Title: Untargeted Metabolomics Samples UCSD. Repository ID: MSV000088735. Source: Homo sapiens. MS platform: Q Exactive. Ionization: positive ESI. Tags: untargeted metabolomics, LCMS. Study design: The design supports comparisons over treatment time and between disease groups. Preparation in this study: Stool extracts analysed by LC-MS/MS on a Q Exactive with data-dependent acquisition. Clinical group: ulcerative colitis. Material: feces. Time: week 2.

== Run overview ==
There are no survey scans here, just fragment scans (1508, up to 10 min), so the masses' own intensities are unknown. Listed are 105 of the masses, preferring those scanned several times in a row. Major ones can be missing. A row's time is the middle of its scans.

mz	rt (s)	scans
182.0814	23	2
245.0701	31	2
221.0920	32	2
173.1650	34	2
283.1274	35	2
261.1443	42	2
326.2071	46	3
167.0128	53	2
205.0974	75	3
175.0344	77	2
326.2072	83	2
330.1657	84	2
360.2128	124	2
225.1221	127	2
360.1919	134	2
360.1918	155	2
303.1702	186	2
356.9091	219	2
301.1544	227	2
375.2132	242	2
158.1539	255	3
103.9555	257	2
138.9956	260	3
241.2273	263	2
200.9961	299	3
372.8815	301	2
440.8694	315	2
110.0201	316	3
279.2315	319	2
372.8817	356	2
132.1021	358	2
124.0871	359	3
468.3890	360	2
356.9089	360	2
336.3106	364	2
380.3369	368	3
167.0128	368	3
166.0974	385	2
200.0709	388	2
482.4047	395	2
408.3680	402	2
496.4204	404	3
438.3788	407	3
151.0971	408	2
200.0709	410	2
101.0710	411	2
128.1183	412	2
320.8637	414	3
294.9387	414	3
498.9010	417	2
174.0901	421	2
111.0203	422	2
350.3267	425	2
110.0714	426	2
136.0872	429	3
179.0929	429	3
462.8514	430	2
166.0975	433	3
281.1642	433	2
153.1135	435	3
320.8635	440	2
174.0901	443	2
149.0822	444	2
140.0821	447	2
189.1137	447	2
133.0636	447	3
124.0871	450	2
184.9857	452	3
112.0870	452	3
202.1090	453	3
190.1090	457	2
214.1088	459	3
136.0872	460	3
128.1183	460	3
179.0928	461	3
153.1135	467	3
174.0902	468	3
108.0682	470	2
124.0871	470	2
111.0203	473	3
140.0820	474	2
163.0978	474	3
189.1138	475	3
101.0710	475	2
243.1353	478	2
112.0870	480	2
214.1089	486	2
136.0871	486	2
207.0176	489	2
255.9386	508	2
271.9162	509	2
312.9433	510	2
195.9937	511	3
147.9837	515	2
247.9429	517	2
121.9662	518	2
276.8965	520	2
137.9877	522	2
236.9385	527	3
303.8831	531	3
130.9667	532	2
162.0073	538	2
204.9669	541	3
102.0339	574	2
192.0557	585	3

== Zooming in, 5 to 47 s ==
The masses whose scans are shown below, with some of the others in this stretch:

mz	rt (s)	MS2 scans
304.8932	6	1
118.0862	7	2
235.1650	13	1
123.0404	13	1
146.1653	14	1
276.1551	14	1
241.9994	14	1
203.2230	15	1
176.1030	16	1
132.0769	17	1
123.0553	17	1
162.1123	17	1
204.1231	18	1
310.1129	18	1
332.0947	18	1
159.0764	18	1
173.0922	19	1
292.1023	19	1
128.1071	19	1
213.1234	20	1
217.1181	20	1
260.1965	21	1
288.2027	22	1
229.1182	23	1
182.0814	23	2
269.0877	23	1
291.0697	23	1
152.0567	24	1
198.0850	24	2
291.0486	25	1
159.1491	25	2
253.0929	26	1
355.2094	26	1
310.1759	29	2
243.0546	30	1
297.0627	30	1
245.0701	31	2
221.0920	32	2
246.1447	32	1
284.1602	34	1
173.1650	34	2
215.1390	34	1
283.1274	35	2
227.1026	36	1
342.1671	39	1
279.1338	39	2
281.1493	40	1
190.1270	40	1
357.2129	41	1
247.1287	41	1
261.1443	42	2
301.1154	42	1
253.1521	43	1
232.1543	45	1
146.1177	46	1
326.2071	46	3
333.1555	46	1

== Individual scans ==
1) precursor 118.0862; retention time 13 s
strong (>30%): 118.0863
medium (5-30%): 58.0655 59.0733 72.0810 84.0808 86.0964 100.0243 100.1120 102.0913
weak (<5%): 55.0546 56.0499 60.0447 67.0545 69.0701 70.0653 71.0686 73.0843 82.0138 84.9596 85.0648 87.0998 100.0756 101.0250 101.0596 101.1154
The ion is C5H12NO2+.

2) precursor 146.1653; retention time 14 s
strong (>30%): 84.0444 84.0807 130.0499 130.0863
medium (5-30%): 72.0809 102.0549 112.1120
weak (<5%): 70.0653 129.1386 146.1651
The ion is C7H20N3+. Some main peaks are unassigned, so the spectrum may be mixed.

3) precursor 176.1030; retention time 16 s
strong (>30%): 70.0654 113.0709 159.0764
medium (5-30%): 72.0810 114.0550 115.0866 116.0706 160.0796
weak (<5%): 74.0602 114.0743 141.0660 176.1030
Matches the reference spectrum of Citrulline. Formula C6H13N3O3, ion [M+H]+, structure NC(=O)NCCCC(N)C(=O)O.
Peaks:
  176.1030 precursor
  159.0764 C6H11N2O3+
  141.0660 C6H9N2O2+
  116.0706 C5H10NO2+ (*CCCC(N)C(=O)O)
  115.0866 C5H11N2O+
  114.0550 C5H8NO2+
  113.0709 C5H9N2O+
  70.0654 C4H8N+

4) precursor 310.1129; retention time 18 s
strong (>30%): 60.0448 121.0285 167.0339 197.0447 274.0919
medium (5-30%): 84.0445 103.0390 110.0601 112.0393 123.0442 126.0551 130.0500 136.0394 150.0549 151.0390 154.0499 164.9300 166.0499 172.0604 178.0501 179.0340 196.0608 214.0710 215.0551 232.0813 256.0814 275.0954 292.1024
C11H19NO9, seen as [M+H]+. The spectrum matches N-acetylneuraminate, OC(C(O)CO)C1OC(O)(C(=O)O)CC(O)C1N=C(C)O (MSI level 2). Could also be Aceneuramic acid (CC(=O)NC(C(O)CC(=O)C(=O)O)C(O)C(O)C(O)CO).
Peaks:
  292.1024 C11H18NO8+
  274.0919 C11H16NO7+
  256.0814 C11H14NO6+
  232.0813 C9H14NO6+
  215.0551 C9H11O6+
  214.0710 C9H12NO5+
  197.0447 C9H9O5+
  196.0608 C9H10NO4+
  179.0340 C9H7O4+
  178.0501 C9H8NO3+
  172.0604 C7H10NO4+
  167.0339 C8H7O4+
  166.0499 C8H8NO3+
  154.0499 C7H8NO3+
  151.0390 C8H7O3+
  150.0549 C8H8NO2+
  136.0394 C7H6NO2+
  130.0500 C5H8NO3+
  126.0551 C6H8NO2+
  123.0442 C7H7O2+
  121.0285 C7H5O2+
  112.0393 C5H6NO2+
  110.0601 C6H8NO+
  103.0390 C4H7O3+
  84.0445 C4H6NO+
  60.0448 C2H6NO+

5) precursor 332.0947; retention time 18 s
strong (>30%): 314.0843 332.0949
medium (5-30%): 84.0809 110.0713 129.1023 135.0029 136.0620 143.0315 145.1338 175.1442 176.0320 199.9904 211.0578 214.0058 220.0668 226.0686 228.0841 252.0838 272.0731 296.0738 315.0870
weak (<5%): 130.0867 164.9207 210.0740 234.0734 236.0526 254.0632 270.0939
Comes out with scan 4, and the two masses fit one molecule, C11H19NO9, as [M+H]+ there and [M+Na]+ here. [M+Na]+ of C11H19NO9; best candidate, uncertain: N-acetylneuraminate, CC(=O)NC1C(O)CC(O)(C(=O)O)OC1C(O)C(O)CO. Likely class: Organooxygen compounds.
Peaks:
  332.0949 precursor
  314.0843 C11H17NNaO8+
  254.0632 C9H13NNaO6+
  252.0838 C10H15NNaO5+
  228.0841 C8H15NNaO5+
  226.0686 C8H13NNaO5+
  211.0578 C8H12NaO5+
  210.0740 C8H13NNaO4+
  143.0315 C4H8NaO4+
  130.0867 C6H12NO2+
  84.0809 C5H10N+
Ranked candidates for C11H19NO9 [M+Na]+:
  N-acetylneuraminate, CC(=O)NC1C(O)CC(O)(C(=O)O)OC1C(O)C(O)CO 0.61
  CC(=O)NC1CC(O)(C(=O)O)OC(C(O)C(O)CO)C1O 0.03
  something else 0.36

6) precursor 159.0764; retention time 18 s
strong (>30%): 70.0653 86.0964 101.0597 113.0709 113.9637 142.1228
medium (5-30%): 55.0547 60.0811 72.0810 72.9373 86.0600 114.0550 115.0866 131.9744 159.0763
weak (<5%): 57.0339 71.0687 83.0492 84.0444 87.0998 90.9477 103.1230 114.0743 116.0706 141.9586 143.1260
Comes out with scan 3, and the two masses fit one molecule, C6H13N3O3, as [M+H]+ there and [M+H-NH3]+ here. The ion is then C6H11N2O3+.
Peaks:
  159.0763 precursor
  115.0866 C5H11N2O+
  114.0550 C5H8NO2+
  113.0709 C5H9N2O+
  101.0597 C5H9O2+
  86.0600 C4H8NO+
  84.0444 C4H6NO+
  72.0810 C4H10N+
  70.0653 C4H8N+
  60.0811 C3H10N+
  55.0547 C4H7+

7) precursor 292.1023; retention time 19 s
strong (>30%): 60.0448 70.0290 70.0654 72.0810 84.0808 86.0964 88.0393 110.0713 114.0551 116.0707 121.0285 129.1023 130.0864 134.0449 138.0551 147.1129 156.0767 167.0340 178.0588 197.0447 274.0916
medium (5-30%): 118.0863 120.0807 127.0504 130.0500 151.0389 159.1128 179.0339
Likely formula C11H17NO8 ([M+H]+, ion C11H18NO8+).
Peaks:
  274.0916 C11H16NO7+
  197.0447 C9H9O5+
  179.0339 C9H7O4+
  167.0340 C8H7O4+
  151.0389 C8H7O3+
  138.0551 C7H8NO2+
  134.0449 C4H8NO4+
  130.0864 C6H12NO2+
  130.0500 C5H8NO3+
  121.0285 C7H5O2+
  120.0807 C8H10N+
  118.0863 C5H12NO2+
  116.0707 C5H10NO2+
  114.0551 C5H8NO2+
  88.0393 C3H6NO2+
  86.0964 C5H12N+
  84.0808 C5H10N+
  72.0810 C4H10N+
  70.0654 C4H8N+
  70.0290 C3H4NO+
  60.0448 C2H6NO+
Ranked candidates:
  5-N-Acetyl-2-deoxy-2,3-didehydro-neuraminic acid, CC(=O)NC1C(O)C=C(C(=O)O)OC1C(O)C(O)CO as [M+H]+ 0.27
  N-acetylneuraminate, CC(=O)NC1C(O)CC(O)(C(=O)O)OC1C(O)C(O)CO as [M+H-H2O]+ 0.08
  CC(=O)NC1C2CC(O)(OC1C(O)C(O)CO)C(=O)O2 as [M+H]+ 0.06
  CC(=O)NC1C(CC(=O)C(=O)O)OC(CO)C(O)C1O as [M+H]+ 0.03
  CC(=O)NC1C=C(C(=O)O)OC(C(O)C(O)CO)C1O as [M+H]+ 0.03
  something else 0.53

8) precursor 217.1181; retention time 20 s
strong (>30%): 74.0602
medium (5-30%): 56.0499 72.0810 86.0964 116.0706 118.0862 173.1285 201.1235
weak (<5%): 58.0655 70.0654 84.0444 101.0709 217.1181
Likely H-thr-pro-oh, CC(O)C(N)C(=O)N1CCCC1C(=O)O or a close isomer (C9H16N2O4, [M+H]+).
Peaks:
  217.1181 precursor
  173.1285 C8H17N2O2+
  118.0862 C5H12NO2+
  116.0706 C5H10NO2+
  86.0964 C5H12N+
  74.0602 C3H8NO+
  72.0810 C4H10N+
  56.0499 C3H6N+

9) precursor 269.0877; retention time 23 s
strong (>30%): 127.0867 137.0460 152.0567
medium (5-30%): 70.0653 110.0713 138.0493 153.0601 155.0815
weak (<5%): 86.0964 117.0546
[M+H]+ of C10H12N4O5; best candidate, uncertain: Inosine, O=c1nc[nH]c2c1ncn2C1OC(CO)C(O)C1O.
Peaks:
  155.0815 C7H11N2O2+
  137.0460 C5H5N4O+
  127.0867 C6H11N2O+
  110.0713 C5H8N3+
  70.0653 C4H8N+
Ranked candidates for C10H12N4O5 [M+H]+:
  Inosine, O=c1nc[nH]c2c1ncn2C1OC(CO)C(O)C1O 0.67
  Allopurinol riboside, OCC1OC(n2ncc3c(O)ncnc32)C(O)C1O 0.04
  something else 0.29

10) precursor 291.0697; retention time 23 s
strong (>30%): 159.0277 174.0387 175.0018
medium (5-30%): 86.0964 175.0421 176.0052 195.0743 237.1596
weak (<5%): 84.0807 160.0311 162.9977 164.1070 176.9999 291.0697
Elutes with scan 9, and together they fit one molecule, C10H12N4O5, as [M+H]+ there and [M+Na]+ here. [M+Na]+ of C10H12N4O5, probably Inosine, O=c1nc[nH]c2c1ncn2C1OC(CO)C(O)C1O. Likely class: Purine nucleosides.
Peaks:
  291.0697 precursor
  195.0743 C7H12N2NaO3+
  174.0387 C4H6N4O4+•
  159.0277 C5H4N4NaO+
  84.0807 C5H10N+
Ranked candidates for C10H12N4O5 [M+Na]+:
  Inosine, O=c1nc[nH]c2c1ncn2C1OC(CO)C(O)C1O 0.84
  something else 0.16

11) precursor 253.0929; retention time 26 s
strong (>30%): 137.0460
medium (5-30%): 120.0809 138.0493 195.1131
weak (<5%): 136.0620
Tentatively Deoxyinosine, O=c1[nH]cnc2c1ncn2C1CC(O)C(CO)O1 or a related isomer (C10H12N4O4, [M+H]+).
Peaks:
  137.0460 C5H5N4O+
  120.0809 C8H10N+
Ranked candidates for C10H12N4O4 [M+H]+:
  Deoxyinosine, O=c1[nH]cnc2c1ncn2C1CC(O)C(CO)O1 0.17
  O=c1[nH]cnc2c1ncn2C1COC(CO)C1O 0.03
  something else 0.80

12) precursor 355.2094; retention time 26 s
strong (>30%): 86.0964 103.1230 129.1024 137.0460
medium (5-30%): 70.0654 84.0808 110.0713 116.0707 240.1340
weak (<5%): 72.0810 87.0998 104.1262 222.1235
Low-mass fragments fit 137.0460 C5H5N4O+, 129.1024 C6H13N2O+, 116.0707 C5H10NO2+, 110.0713 C5H8N3+, 103.1230 C5H15N2+, 86.0964 C5H12N+, 84.0808 C5H10N+, 70.0654 C4H8N+.

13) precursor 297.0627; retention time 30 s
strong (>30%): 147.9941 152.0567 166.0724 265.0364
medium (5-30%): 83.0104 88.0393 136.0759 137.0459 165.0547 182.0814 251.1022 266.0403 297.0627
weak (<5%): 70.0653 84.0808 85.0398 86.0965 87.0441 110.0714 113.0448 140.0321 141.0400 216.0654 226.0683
Losses from the precursor: CH4O to 265.0364. Low-mass fragments fit 166.0724 C6H8N5O+, 136.0759 C8H10NO+, 88.0393 C3H6NO2+.

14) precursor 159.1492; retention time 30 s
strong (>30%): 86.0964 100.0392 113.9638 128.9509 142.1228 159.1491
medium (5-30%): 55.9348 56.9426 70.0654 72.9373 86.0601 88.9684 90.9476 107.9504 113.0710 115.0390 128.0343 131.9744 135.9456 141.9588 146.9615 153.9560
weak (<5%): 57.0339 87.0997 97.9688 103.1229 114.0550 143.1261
[M+H]+ of C8H18N2O, probably C3:0 Cadaverine, CCC(=O)NCCCCCN. Some main peaks are unassigned, so the spectrum may be mixed.

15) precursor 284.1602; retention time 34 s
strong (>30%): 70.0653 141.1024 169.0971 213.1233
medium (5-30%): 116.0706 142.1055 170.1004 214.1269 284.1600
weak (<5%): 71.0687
Likely Ala-Pro-Pro, CC(N)C(=O)N1CCCC1C(=O)N1CCCC1C(=O)O or a close isomer (C13H21N3O4, [M+H]+).
Peaks:
  284.1600 precursor
  213.1233 C10H17N2O3+
  169.0971 C8H13N2O2+
  141.1024 C7H13N2O+
  116.0706 C5H10NO2+
  70.0653 C4H8N+

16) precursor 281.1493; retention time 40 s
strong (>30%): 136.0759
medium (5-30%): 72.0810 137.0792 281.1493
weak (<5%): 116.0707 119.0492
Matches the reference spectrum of Tyrosyl-Valine. Formula C14H20N2O4, ion [M+H]+, structure CC(C)C(NC(=O)C(N)Cc1ccc(O)cc1)C(=O)O.
Peaks:
  281.1493 precursor
  136.0759 C8H10NO+ tyrosine immonium
  119.0492 C8H7O+
  116.0707 C5H10NO2+ (*NC(C(=O)O)C(C)C)
  72.0810 C4H10N+ valine immonium

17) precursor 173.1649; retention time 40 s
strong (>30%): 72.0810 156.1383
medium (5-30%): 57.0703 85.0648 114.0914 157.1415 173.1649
Likely formula C9H20N2O ([M+H]+, ion C9H21N2O+).
Peaks:
  173.1649 precursor
  156.1383 C9H18NO+
  114.0914 C6H12NO+
  85.0648 C5H9O+
  72.0810 C4H10N+
  57.0703 C4H9+

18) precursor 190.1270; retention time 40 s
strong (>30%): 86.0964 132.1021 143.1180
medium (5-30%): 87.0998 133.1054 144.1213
Likely formula C8H16N2O3 ([M+H]+, ion C8H17N2O3+). Likely class: Carboxylic acids and derivatives. The selected precursor is its M+1 isotope peak.

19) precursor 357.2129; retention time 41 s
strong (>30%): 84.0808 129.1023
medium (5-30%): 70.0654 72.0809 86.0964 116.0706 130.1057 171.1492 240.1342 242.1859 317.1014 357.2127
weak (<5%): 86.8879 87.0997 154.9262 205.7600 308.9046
Likely formula C16H28N4O5 ([M+H]+, ion C16H29N4O5+).
Peaks:
  357.2127 precursor
  242.1859 C12H24N3O2+
  240.1342 C11H18N3O3+
  171.1492 C9H19N2O+
  129.1023 C6H13N2O+
  116.0706 C5H10NO2+
  86.0964 C5H12N+
  84.0808 C5H10N+
  72.0809 C4H10N+
  70.0654 C4H8N+
Ranked candidates for C16H28N4O5 [M+H]+:
  CC(=O)NC(C)C(=O)NC(CCCCN)C(=O)N1CCCC1C(=O)O (in silico) 0.18
  something else 0.82

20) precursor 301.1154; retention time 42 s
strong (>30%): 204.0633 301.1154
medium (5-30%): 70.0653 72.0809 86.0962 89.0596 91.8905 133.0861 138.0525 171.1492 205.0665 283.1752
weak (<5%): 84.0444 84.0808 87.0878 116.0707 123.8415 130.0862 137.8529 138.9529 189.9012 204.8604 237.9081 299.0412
Likely formula C14H18N2O4 ([M+Na]+, ion C14H18N2NaO4+).
Peaks:
  301.1154 precursor
  204.0633 C9H11NNaO3+
  138.0525 C5H9NNaO2+
  130.0862 C6H12NO2+
  116.0707 C5H10NO2+
  86.0962 C5H12N+
  84.0808 C5H10N+
  84.0444 C4H6NO+
  72.0809 C4H10N+
  70.0653 C4H8N+
Ranked candidates for C14H18N2O4 [M+Na]+:
  prolyltyrosine, O=C(O)C(Cc1ccc(O)cc1)NC(=O)C1CCCN1 0.20
  tyrosyl-proline, NC(Cc1ccc(O)cc1)C(=O)N1CCCC1C(=O)O 0.05
  something else 0.75

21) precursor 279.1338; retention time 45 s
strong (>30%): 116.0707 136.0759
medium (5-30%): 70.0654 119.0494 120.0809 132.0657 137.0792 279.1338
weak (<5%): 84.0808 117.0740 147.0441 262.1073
Elutes with scan 20, and together they fit one molecule, C14H18N2O4, as [M+Na]+ there and [M+H]+ here. C14H18N2O4, seen as [M+H]+. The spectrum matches tyrosyl-proline, NC(Cc1ccc(O)cc1)C(=O)N1CCCC1C(=O)O (MSI level 2).
Peaks:
  279.1338 precursor
  262.1073 C14H16NO4+
  147.0441 C9H7O2+
  136.0759 C8H10NO+ tyrosine immonium
  132.0657 C5H10NO3+
  120.0809 C8H10N+ phenylalanine immonium
  119.0494 C8H7O+
  116.0707 C5H10NO2+ (*N1CCCC1C(=O)O)
  84.0808 C5H10N+
  70.0654 C4H8N+ pyrrolinium (proline/pyrrolidine immonium)

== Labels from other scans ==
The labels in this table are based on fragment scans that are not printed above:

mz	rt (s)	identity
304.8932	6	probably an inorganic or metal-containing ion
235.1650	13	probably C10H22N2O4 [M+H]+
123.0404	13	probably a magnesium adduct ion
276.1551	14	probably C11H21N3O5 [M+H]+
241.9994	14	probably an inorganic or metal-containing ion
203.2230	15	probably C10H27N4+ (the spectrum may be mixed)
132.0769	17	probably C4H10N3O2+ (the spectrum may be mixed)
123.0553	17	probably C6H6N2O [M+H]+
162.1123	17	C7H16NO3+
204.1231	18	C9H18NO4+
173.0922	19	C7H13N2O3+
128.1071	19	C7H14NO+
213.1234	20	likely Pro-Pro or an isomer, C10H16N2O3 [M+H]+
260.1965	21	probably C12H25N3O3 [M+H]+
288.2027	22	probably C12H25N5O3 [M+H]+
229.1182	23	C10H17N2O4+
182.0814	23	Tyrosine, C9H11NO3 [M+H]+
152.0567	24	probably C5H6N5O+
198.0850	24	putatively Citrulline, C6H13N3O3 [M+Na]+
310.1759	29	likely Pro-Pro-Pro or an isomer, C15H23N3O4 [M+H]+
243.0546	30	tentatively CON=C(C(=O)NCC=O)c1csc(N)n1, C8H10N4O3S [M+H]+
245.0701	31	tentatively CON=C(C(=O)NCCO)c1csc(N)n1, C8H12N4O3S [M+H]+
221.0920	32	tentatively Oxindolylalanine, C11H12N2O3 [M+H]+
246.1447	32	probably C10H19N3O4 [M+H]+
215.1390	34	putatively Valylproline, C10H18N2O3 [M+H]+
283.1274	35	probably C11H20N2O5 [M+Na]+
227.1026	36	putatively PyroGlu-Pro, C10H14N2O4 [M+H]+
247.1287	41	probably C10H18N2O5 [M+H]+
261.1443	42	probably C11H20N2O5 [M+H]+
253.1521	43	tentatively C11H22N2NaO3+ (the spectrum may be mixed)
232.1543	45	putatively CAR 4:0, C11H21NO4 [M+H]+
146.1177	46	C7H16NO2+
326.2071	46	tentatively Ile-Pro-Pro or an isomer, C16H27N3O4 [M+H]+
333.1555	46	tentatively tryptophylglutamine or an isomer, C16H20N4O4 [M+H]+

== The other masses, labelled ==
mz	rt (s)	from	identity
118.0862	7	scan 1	probably C5H12NO2+
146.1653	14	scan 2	probably C7H20N3+ (the spectrum may be mixed)
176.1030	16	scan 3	putatively Citrulline, C6H13N3O3 [M+H]+
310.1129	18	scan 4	putatively N-acetylneuraminate or an isomer, C11H19NO9 [M+H]+
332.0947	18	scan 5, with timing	probably [M+Na]+ of the molecule that gives 310.1129 (putatively N-acetylneuraminate or an isomer)
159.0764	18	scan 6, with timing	probably [M+H-NH3]+ of the molecule that gives 176.1030 (putatively Citrulline)
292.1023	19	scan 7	probably C11H17NO8 [M+H]+
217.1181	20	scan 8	likely H-thr-pro-oh or an isomer, C9H16N2O4 [M+H]+
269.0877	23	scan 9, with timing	probably [M+H]+ of the molecule that gives 291.0697 (likely Inosine)
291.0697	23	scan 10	likely Inosine, C10H12N4O5 [M+Na]+
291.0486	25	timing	probably [M+K]+ of the molecule that gives 253.0929 (tentatively Deoxyinosine or an isomer)
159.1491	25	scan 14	likely C3:0 Cadaverine, C8H18N2O [M+H]+ (the spectrum may be mixed)
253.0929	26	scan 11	tentatively Deoxyinosine or an isomer, C10H12N4O4 [M+H]+
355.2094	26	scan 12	unknown
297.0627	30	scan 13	unknown
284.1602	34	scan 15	likely Ala-Pro-Pro or an isomer, C13H21N3O4 [M+H]+
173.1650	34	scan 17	probably C9H20N2O [M+H]+
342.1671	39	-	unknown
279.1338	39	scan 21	putatively tyrosyl-proline, C14H18N2O4 [M+H]+
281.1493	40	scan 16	putatively Tyrosyl-Valine, C14H20N2O4 [M+H]+
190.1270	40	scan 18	perhaps an isotope peak of C8H17N2O3+
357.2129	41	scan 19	probably C16H28N4O5 [M+H]+
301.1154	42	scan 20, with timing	probably [M+Na]+ of the molecule that gives 279.1338 (putatively tyrosyl-proline)

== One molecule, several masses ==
- At 16 s, 2 masses probably come from one molecule, putatively Citrulline (C6H13N3O3): 176.1030 [M+H]+ and 159.0764 [M+H-NH3]+.
- At 18 s, 2 masses probably come from one molecule, putatively N-acetylneuraminate or an isomer (C11H19NO9): 310.1129 [M+H]+ and 332.0947 [M+Na]+.
- At 23 s, 2 masses probably come from one molecule, likely Inosine (C10H12N4O5): 291.0697 [M+Na]+ and 269.0877 [M+H]+.
- At 26 s, 2 masses probably come from one molecule, tentatively Deoxyinosine or an isomer (C10H12N4O4): 253.0929 [M+H]+ and 291.0486 [M+K]+.
- At 39 s, 2 masses probably come from one molecule, putatively tyrosyl-proline (C14H18N2O4): 279.1338 [M+H]+ and 301.1154 [M+Na]+.